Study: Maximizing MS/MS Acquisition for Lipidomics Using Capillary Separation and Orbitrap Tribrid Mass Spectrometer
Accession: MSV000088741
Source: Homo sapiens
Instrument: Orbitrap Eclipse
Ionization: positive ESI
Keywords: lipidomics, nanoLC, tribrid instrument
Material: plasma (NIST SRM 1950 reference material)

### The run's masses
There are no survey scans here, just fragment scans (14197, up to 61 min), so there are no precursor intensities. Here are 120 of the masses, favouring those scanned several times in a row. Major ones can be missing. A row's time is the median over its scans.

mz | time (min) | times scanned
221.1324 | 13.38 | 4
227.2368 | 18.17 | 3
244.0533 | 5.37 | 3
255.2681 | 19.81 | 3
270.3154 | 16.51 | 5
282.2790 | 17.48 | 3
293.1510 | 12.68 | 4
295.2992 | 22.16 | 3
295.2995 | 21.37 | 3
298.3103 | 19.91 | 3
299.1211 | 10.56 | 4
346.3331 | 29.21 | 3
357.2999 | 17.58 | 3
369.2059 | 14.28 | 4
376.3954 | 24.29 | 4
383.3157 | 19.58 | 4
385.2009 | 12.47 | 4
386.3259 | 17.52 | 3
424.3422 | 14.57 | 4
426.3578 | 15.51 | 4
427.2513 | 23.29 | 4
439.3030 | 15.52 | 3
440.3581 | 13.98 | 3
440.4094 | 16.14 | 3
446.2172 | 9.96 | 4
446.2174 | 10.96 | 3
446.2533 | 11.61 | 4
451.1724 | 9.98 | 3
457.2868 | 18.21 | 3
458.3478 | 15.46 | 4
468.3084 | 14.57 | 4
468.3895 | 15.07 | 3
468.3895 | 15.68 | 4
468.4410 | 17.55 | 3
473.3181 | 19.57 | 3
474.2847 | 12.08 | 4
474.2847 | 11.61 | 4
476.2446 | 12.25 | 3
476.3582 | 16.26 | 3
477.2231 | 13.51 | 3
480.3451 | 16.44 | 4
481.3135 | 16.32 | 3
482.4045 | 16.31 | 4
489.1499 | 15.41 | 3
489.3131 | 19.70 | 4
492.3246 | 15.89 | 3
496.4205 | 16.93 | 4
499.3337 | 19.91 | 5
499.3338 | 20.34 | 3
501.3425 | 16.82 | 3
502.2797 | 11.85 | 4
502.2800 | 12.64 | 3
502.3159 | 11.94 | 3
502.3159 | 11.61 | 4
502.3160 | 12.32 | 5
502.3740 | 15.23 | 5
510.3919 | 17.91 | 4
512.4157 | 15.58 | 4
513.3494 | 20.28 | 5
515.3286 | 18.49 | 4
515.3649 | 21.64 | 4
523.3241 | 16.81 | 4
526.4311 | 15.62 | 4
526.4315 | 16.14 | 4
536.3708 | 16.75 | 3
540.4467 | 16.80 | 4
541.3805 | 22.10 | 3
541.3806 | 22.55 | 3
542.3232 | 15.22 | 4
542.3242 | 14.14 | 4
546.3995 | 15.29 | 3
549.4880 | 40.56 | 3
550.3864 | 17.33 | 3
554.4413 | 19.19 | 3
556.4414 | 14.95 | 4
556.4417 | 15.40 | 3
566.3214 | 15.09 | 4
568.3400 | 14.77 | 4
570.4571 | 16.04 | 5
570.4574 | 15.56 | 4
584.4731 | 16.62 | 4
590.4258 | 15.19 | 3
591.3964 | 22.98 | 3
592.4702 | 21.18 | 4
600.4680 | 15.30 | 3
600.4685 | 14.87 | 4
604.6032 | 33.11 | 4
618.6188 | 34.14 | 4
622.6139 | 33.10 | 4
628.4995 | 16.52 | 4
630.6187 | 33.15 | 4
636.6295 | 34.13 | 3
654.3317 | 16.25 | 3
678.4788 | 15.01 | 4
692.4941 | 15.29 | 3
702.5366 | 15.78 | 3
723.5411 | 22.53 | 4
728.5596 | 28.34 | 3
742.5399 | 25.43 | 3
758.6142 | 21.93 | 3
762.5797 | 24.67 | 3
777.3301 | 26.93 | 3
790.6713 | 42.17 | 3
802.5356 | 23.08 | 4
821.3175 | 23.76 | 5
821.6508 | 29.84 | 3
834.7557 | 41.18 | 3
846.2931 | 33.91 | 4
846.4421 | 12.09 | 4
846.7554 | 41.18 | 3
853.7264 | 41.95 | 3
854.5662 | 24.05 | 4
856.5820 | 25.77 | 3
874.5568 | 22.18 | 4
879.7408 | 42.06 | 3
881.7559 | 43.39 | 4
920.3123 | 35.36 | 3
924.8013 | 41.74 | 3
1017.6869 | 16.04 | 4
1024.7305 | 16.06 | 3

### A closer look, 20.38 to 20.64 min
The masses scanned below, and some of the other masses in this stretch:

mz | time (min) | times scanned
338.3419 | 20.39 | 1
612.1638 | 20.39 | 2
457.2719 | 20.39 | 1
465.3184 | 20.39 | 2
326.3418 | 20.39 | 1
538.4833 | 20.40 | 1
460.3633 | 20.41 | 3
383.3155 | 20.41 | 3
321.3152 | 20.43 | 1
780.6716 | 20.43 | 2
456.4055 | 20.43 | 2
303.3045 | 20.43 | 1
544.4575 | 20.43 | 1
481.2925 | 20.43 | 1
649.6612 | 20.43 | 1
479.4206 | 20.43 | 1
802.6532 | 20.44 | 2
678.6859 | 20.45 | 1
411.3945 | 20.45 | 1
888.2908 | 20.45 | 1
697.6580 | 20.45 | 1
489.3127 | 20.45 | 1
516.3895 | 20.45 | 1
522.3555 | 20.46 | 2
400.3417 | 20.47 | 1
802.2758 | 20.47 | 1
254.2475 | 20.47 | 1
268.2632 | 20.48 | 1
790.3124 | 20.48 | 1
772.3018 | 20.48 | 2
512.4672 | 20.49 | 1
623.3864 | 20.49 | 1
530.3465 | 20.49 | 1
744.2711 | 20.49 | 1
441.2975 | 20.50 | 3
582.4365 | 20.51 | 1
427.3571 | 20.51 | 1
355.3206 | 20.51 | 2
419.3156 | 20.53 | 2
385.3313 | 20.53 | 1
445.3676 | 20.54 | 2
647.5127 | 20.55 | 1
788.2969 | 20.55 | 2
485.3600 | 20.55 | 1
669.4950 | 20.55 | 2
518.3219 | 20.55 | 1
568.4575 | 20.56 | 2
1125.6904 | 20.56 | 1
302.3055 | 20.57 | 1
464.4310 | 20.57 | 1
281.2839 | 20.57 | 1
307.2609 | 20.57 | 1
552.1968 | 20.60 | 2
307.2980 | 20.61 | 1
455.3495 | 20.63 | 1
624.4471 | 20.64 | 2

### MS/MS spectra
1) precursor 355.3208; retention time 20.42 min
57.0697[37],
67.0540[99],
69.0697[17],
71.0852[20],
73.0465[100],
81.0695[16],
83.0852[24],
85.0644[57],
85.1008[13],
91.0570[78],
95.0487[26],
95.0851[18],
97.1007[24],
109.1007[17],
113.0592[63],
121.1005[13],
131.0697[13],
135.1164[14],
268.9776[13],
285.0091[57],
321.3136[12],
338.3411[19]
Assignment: Tentative composition C22H43O3+.
Peak formulas, by exact mass: m/z 57.0697 C4H9+ | m/z 67.0540 C5H7+ | m/z 69.0697 C5H9+ | m/z 71.0852 C5H11+ | m/z 81.0695 C6H9+ | m/z 83.0852 C6H11+ | m/z 85.0644 C5H9O+ | m/z 85.1008 C6H13+ | m/z 95.0487 C6H7O+ | m/z 95.0851 C7H11+ | m/z 97.1007 C7H13+ | m/z 109.1007 C8H13+ | m/z 113.0592 C6H9O2+ | m/z 121.1005 C9H13+ | m/z 131.0697 C6H11O3+ | m/z 135.1164 C10H15+
Structure candidates for C22H42O3 [M+H]+, most likely first: hexadecyl 5-hydroxy-2-methylpent-2-enoate, CCCCCCCCCCCCCCCCOC(=O)C(C)=CCCO: 0.20 | something else: 0.80

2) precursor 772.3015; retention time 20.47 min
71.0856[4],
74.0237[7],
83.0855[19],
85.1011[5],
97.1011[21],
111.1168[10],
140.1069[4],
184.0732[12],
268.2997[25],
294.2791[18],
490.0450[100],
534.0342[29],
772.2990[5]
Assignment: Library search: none. Formula: undetermined. Low-mass fragments fit 111.1168 C8H15+, 97.1011 C7H13+, 85.1011 C6H13+, 83.0855 C6H11+, 74.0237 C2H4NO2+.

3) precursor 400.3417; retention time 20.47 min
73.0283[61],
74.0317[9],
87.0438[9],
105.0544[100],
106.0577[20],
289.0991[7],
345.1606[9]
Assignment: Tentative composition C23H46NO4+. A better scan would help confirm this.
Peak formulas, by exact mass: m/z 73.0283 C3H5O2+ | m/z 87.0438 C4H7O2+ | m/z 105.0544 C4H9O3+

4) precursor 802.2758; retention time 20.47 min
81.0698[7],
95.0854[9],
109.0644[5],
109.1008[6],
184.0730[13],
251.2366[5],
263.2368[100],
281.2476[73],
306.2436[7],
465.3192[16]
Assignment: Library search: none. Formula: undetermined. Low-mass fragments fit 109.1008 C8H13+, 109.0644 C7H9O+, 95.0854 C7H11+, 81.0698 C6H9+.

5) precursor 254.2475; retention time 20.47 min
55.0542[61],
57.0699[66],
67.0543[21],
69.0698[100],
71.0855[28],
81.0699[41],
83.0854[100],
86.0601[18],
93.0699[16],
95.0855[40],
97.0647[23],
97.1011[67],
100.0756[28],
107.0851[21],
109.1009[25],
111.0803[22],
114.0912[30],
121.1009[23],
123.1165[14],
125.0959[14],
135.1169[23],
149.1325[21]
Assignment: Likely formula C16H31NO ([M+H]+, ion C16H32NO+).
Peak formulas, by exact mass: m/z 55.0542 C4H7+ | m/z 57.0699 C4H9+ | m/z 67.0543 C5H7+ | m/z 69.0698 C5H9+ | m/z 71.0855 C5H11+ | m/z 81.0699 C6H9+ | m/z 83.0854 C6H11+ | m/z 86.0601 C4H8NO+ | m/z 93.0699 C7H9+ | m/z 95.0855 C7H11+ | m/z 97.0647 C6H9O+ | m/z 97.1011 C7H13+ | m/z 100.0756 C5H10NO+ | m/z 107.0851 C8H11+ | m/z 109.1009 C8H13+ | m/z 111.0803 C7H11O+ | m/z 114.0912 C6H12NO+ | m/z 121.1009 C9H13+ | m/z 123.1165 C9H15+ | m/z 125.0959 C8H13O+ | m/z 135.1169 C10H15+

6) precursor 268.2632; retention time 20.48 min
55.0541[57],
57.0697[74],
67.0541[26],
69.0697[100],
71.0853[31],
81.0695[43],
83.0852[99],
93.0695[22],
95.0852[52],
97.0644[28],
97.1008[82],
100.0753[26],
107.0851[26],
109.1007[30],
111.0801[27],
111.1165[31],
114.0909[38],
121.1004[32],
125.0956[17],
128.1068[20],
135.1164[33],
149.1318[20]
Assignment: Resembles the [M+H]+ spectrum of FA 18:1 amide (m/z 282.2791); the precursor differs by -CH2. So [M+H]+ of C17H33NO. Suggests one CH2 fewer (demethylated form or lower homolog).
Peak formulas, by exact mass: m/z 55.0541 C4H7+ | m/z 57.0697 C4H9+ | m/z 67.0541 C5H7+ | m/z 69.0697 C5H9+ | m/z 71.0853 C5H11+ | m/z 81.0695 C6H9+ | m/z 83.0852 C6H11+ | m/z 93.0695 C7H9+ | m/z 95.0852 C7H11+ | m/z 97.0644 C6H9O+ | m/z 97.1008 C7H13+ | m/z 100.0753 C5H10NO+ | m/z 107.0851 C8H11+ | m/z 109.1007 C8H13+ | m/z 111.0801 C7H11O+ | m/z 111.1165 C8H15+ | m/z 114.0909 C6H12NO+ | m/z 121.1004 C9H13+ | m/z 125.0956 C8H13O+ | m/z 128.1068 C7H14NO+ | m/z 135.1164 C10H15+

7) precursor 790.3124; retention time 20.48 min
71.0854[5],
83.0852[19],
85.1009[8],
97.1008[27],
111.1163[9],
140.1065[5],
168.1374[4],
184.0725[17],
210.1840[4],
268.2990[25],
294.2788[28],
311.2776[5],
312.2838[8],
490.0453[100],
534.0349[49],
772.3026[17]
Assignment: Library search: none. Formula: undetermined. Low-mass fragments fit 111.1163 C8H15+, 97.1008 C7H13+, 85.1009 C6H13+, 83.0852 C6H11+, 71.0854 C5H11+.

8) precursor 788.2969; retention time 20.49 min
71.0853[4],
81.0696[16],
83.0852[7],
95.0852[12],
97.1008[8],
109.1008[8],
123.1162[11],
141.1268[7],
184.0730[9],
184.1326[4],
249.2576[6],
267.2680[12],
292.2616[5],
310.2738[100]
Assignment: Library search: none. Formula: undetermined. Low-mass fragments fit 141.1268 C9H17O+, 123.1162 C9H15+, 109.1008 C8H13+, 97.1008 C7H13+, 95.0852 C7H11+, 83.0852 C6H11+, 81.0696 C6H9+.

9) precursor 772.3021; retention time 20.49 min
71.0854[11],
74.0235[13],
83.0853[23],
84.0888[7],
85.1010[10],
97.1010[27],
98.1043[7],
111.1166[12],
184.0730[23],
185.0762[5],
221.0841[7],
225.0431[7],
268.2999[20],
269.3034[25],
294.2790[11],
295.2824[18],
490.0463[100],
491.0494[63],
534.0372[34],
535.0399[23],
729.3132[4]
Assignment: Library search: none. Formula: undetermined. Low-mass fragments fit 111.1166 C8H15+, 97.1010 C7H13+, 85.1010 C6H13+, 83.0853 C6H11+, 74.0235 C2H4NO2+, 71.0854 C5H11+.

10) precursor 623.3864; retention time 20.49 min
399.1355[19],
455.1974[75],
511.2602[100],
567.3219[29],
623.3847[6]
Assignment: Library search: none. Formula candidates: C38H56O5P+, score 0.44. Neutral losses: C4H8 to 567.3219.

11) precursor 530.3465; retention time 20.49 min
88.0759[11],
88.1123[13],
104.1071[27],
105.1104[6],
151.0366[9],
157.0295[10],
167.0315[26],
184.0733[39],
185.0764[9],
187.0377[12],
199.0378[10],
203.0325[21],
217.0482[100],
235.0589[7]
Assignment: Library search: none. Formula: undetermined. Low-mass fragments fit 104.1071 C5H14NO+, 88.1123 C5H14N+, 88.0759 C4H10NO+.

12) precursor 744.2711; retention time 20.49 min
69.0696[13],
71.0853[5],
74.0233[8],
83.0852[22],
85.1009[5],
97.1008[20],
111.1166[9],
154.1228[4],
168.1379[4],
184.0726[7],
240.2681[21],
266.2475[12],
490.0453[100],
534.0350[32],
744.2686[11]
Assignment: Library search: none. Formula candidates: C33H46NO18+, score 0.89. If C33H46NO18+: assigned ions: 534.0350 C18H16NO18+, 490.0453 C17H16NO16+, 266.2475 C17H32NO+, 240.2681 C16H34N+, 168.1379 C10H18NO+, 154.1228 C9H16NO+, 111.1166 C8H15+, 97.1008 C7H13+, 85.1009 C6H13+, 83.0852 C6H11+, 71.0853 C5H11+, 69.0696 C5H9+.

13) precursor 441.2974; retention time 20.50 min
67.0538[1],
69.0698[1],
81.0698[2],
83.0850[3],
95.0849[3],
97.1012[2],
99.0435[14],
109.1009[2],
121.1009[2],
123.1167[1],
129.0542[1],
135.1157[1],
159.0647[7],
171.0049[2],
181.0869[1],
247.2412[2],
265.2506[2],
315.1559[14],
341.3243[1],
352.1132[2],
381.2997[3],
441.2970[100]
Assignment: Tentatively Diisononyl phthalate, CC(C)CCCCCCOC(=O)c1ccccc1C(=O)OCCCCCCC(C)C or a related isomer (C26H42O4, [M+Na]+). Likely class: Benzene and substituted derivatives. This ion alone may not settle the call.
Peak formulas, by exact mass: m/z 67.0538 C5H7+ | m/z 69.0698 C5H9+ | m/z 81.0698 C6H9+ | m/z 83.0850 C6H11+ | m/z 95.0849 C7H11+ | m/z 97.1012 C7H13+ | m/z 99.0435 C5H7O2+ | m/z 109.1009 C8H13+ | m/z 121.1009 C9H13+ | m/z 123.1167 C9H15+ | m/z 129.0542 C6H9O3+ | m/z 135.1157 C10H15+ | m/z 159.0647 C7H11O4+ | m/z 247.2412 C18H31+ | m/z 315.1559 C17H24NaO4+ | m/z 381.2997 C23H41O4+ loss of C3HNa | m/z 441.2970 C26H42NaO4+ (precursor)

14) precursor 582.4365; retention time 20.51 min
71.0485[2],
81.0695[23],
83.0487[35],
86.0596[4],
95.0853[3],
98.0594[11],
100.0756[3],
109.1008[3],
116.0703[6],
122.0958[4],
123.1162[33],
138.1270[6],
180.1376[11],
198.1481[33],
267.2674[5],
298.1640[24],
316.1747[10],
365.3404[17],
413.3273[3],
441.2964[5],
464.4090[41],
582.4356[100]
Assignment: Tentative composition C33H60NO7+.
Peak formulas, by exact mass: m/z 71.0485 C4H7O+ | m/z 81.0695 C6H9+ | m/z 83.0487 C5H7O+ | m/z 86.0596 C4H8NO+ | m/z 95.0853 C7H11+ | m/z 98.0594 C5H8NO+ | m/z 100.0756 C5H10NO+ | m/z 109.1008 C8H13+ | m/z 116.0703 C5H10NO2+ | m/z 122.0958 C8H12N+ | m/z 123.1162 C9H15+ | m/z 138.1270 C9H16N+ | m/z 180.1376 C11H18NO+ | m/z 198.1481 C11H20NO2+ | m/z 267.2674 C18H35O+ | m/z 298.1640 C15H24NO5+ | m/z 316.1747 C15H26NO6+ | m/z 365.3404 C24H45O2+ | m/z 464.4090 C29H54NO3+ | m/z 582.4356 C33H60NO7+ (precursor)

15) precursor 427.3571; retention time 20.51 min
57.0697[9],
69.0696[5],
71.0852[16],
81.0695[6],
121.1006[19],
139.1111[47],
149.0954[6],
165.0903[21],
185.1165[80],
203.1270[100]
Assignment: Tentative composition C29H47O2+. This ion alone may not settle the call. Some main peaks are unassigned, so the spectrum may be mixed.

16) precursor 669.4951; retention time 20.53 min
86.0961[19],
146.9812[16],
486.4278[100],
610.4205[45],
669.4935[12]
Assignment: A weak lead: SM 30:1;O2, C35H71N2O6P, [M+Na]+.
Peak formulas, by exact mass: m/z 86.0961 C5H12N+ | m/z 146.9812 C2H5NaO4P+ | m/z 610.4205 C32H62NNaO6P+ loss of C3H9N | m/z 669.4935 C35H71N2NaO6P+ (precursor)

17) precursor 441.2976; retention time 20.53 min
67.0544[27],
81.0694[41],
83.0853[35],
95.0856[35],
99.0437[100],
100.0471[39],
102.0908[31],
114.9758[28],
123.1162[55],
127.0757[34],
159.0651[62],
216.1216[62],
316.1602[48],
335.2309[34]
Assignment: Tentatively Diisononyl phthalate, CC(C)CCCCCCOC(=O)c1ccccc1C(=O)OCCCCCCC(C)C or a related isomer (C26H42O4, [M+Na]+). This ion alone may not settle the call.
Peak formulas, by exact mass: m/z 67.0544 C5H7+ | m/z 81.0694 C6H9+ | m/z 83.0853 C6H11+ | m/z 95.0856 C7H11+ | m/z 99.0437 C5H7O2+ | m/z 123.1162 C9H15+ | m/z 127.0757 C7H11O2+ | m/z 159.0651 C7H11O4+

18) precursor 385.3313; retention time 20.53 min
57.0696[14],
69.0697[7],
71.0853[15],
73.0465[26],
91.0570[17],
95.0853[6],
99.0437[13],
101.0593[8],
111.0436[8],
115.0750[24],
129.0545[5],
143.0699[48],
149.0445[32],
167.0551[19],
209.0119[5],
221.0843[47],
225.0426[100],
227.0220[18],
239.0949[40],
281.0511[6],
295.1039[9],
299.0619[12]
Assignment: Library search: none. Formula: undetermined. Low-mass fragments fit 143.0699 C7H11O3+, 115.0750 C6H11O2+, 111.0436 C6H7O2+, 101.0593 C5H9O2+, 99.0437 C5H7O2+, 95.0853 C7H11+, 71.0853 C5H11+, 69.0697 C5H9+, 57.0696 C4H9+.

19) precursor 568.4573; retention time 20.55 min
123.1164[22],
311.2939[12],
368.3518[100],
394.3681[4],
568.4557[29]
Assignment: Tentative composition C33H62NO6+.
Peak formulas, by exact mass: m/z 123.1164 C9H15+ | m/z 311.2939 C20H39O2+ | m/z 368.3518 C23H46NO2+ | m/z 394.3681 C25H48NO2+ | m/z 568.4557 C33H62NO6+ (precursor)

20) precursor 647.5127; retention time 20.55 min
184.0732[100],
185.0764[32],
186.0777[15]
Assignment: Elutes with scan 16, and together they fit one molecule, C35H71N2O6P, as [M+Na]+ there and [M+H]+ here. Fragments are those of a sphingomyelin. Mass fits SM 30:1;O2, C35H71N2O6P, as [M+H]+. Sum composition; the individual chains are not resolved.
Peak formulas, by exact mass: m/z 184.0732 C5H15NO4P+

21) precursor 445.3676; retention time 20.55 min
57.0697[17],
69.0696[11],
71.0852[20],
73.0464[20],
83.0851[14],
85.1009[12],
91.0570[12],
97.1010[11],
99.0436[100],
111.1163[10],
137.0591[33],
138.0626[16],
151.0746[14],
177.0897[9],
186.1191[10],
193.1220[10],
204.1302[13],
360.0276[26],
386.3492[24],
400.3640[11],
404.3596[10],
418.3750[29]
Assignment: Tentative composition C29H49O3+.
Peak formulas, by exact mass: m/z 57.0697 C4H9+ | m/z 69.0696 C5H9+ | m/z 71.0852 C5H11+ | m/z 83.0851 C6H11+ | m/z 85.1009 C6H13+ | m/z 97.1010 C7H13+ | m/z 99.0436 C5H7O2+ | m/z 111.1163 C8H15+ | m/z 137.0591 C8H9O2+ | m/z 151.0746 C9H11O2+ | m/z 177.0897 C11H13O2+ | m/z 193.1220 C12H17O2+

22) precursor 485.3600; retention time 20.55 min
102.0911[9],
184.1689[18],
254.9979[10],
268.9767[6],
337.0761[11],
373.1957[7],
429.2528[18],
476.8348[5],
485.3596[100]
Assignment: Ion formula C26H54KO5+; adduct and structure open. This ion alone may not settle the call.

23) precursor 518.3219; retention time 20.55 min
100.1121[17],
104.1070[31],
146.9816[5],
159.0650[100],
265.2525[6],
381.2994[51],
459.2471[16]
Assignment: Probably LPC 16:0, C24H50NO7P, as [M+Na]+.
Peak formulas, by exact mass: m/z 100.1121 C6H14N+ | m/z 104.1070 C5H14NO+ | m/z 146.9816 C2H5NaO4P+ | m/z 159.0650 C7H11O4+ | m/z 265.2525 C18H33O+ | m/z 381.2994 C23H41O4+ | m/z 459.2471 C21H41NaO7P+ loss of C3H9N

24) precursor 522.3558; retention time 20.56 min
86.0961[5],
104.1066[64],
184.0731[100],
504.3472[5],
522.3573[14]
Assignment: Lipid: LPC 18:1 (C26H52NO7P, [M+H]+). The chain is known only by its carbons and double bonds.
Peak formulas, by exact mass: m/z 86.0961 C5H12N+ | m/z 104.1066 C5H14NO+ | m/z 184.0731 C5H15NO4P+ | m/z 522.3573 C26H53NO7P+ (precursor)

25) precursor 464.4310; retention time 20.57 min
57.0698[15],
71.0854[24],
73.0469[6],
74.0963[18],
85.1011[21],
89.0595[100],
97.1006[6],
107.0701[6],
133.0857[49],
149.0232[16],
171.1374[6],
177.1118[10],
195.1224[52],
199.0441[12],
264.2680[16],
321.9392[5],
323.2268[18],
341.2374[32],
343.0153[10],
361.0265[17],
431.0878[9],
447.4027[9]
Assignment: Tentatively 2-[2-[2-(2-octadecoxyethoxy)ethoxy]ethoxy]ethanol, CCCCCCCCCCCCCCCCCCOCCOCCOCCOCCO or a related isomer (C26H54O5, [M+NH4]+).
Peak formulas, by exact mass: m/z 57.0698 C4H9+ | m/z 71.0854 C5H11+ | m/z 85.1011 C6H13+ | m/z 97.1006 C7H13+ | m/z 107.0701 C4H11O3+ | m/z 171.1374 C10H19O2+ | m/z 195.1224 C8H19O5+ | m/z 447.4027 C26H55O5+ loss of NH3

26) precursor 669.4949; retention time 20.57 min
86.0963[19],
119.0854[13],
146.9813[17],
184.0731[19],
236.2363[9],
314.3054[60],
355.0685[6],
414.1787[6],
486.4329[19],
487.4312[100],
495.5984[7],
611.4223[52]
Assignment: Elutes with scan 20, and the two masses fit one molecule, C35H71N2O6P, as [M+H]+ there and [M+Na]+ here. That would make the ion C35H71N2NaO6P+.

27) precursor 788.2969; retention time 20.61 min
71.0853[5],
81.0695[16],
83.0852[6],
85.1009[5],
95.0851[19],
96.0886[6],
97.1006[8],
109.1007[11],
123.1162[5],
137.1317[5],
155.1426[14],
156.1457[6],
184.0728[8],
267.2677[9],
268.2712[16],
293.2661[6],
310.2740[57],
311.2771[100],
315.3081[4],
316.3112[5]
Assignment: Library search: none. Formula: undetermined. Low-mass fragments fit 155.1426 C10H19O+, 137.1317 C10H17+, 123.1162 C9H15+, 109.1007 C8H13+, 97.1006 C7H13+, 95.0851 C7H11+, 83.0852 C6H11+, 81.0695 C6H9+, 71.0853 C5H11+.

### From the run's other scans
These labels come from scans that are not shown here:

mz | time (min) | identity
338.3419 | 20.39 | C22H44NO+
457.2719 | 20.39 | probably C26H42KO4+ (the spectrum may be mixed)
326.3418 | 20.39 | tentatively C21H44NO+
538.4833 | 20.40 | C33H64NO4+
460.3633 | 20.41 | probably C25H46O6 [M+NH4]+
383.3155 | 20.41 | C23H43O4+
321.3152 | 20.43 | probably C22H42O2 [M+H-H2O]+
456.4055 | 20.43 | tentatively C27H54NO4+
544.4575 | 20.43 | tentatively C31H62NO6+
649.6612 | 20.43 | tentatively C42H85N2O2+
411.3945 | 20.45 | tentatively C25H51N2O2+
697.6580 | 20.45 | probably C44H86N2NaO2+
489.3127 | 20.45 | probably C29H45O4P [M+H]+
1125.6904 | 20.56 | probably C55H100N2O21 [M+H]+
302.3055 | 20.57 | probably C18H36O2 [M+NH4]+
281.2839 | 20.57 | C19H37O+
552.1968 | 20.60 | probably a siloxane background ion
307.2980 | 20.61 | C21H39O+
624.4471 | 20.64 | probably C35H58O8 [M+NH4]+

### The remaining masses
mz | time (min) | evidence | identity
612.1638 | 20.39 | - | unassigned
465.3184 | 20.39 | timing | probably [M+Na]+ of the molecule that gives 460.3633 (C25H46O6)
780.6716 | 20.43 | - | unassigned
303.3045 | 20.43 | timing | probably [M+H-2H2O]+ of the molecule that gives 321.3152 (C22H42O2)
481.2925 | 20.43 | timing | probably [M+K]+ of the molecule that gives 460.3633 (C25H46O6)
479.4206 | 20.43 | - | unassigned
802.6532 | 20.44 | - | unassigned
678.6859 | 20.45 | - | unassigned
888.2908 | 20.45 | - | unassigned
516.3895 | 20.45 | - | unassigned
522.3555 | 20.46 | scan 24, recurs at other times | LPC 18:1, C26H52NO7P [M+H]+ (perhaps background, or a peak's tail)
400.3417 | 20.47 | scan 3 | tentatively C23H46NO4+
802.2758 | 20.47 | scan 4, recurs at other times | unassigned (perhaps background, or a peak's tail)
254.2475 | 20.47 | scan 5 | probably C16H31NO [M+H]+
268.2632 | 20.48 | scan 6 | probably C17H33NO [M+H]+
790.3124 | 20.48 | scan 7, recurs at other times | unassigned (perhaps background, or a peak's tail)
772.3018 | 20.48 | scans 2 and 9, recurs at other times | unassigned (perhaps background, or a peak's tail)
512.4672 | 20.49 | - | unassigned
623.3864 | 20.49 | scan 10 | unassigned
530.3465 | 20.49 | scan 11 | unassigned
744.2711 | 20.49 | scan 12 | unassigned
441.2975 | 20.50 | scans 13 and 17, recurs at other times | tentatively Diisononyl phthalate or an isomer, C26H42O4 [M+Na]+, usually a lab contaminant (perhaps background, or a peak's tail)
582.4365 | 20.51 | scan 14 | tentatively C33H60NO7+
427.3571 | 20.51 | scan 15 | tentatively C29H47O2+ (the spectrum may be mixed)
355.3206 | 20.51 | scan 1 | tentatively C22H43O3+
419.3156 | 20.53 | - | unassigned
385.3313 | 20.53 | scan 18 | unassigned
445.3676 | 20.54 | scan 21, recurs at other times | tentatively C29H49O3+ (perhaps background, or a peak's tail)
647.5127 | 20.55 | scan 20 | SM 30:1;O2, C35H71N2O6P [M+H]+
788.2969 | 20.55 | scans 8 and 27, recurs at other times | unassigned (perhaps background, or a peak's tail)
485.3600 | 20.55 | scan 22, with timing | probably [M+K]+ of the molecule that gives 464.4310 (C26H54O5), usually a lab contaminant
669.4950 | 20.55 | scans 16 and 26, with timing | probably [M+Na]+ of the molecule that gives 647.5127 (SM 30:1;O2)
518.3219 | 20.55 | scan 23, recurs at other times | likely LPC 16:0, C24H50NO7P [M+Na]+ (perhaps background, or a peak's tail)
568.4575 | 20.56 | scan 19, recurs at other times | tentatively C33H62NO6+ (perhaps background, or a peak's tail)
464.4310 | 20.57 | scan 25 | tentatively 2-[2-[2-(2-octadecoxyethoxy)ethoxy]ethoxy]ethanol or an isomer, C26H54O5 [M+NH4]+, usually a lab contaminant
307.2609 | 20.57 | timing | probably [M+Na]+ of the molecule that gives 302.3055 (C18H36O2)
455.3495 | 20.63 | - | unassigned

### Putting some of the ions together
- At 20.41 min, 3 masses probably come from one molecule, C25H46O6: 460.3633 [M+NH4]+, 465.3184 [M+Na]+ and 481.2925 [M+K]+.
- At 20.43 min, 2 masses probably come from one molecule, C22H42O2: 321.3152 [M+H-H2O]+ and 303.3045 [M+H-2H2O]+.
- At 20.55 min, 2 masses probably come from one molecule, SM 30:1;O2 (C35H71N2O6P): 647.5127 [M+H]+ and 669.4950 [M+Na]+.
- At 20.57 min, 2 masses probably come from one molecule, C18H36O2: 302.3055 [M+NH4]+ and 307.2609 [M+Na]+.
- At 20.57 min, 2 masses probably come from one molecule, tentatively 2-[2-[2-(2-octadecoxyethoxy)ethoxy]ethoxy]ethanol or an isomer (C26H54O5), usually a lab contaminant: 464.4310 [M+NH4]+ and 485.3600 [M+K]+.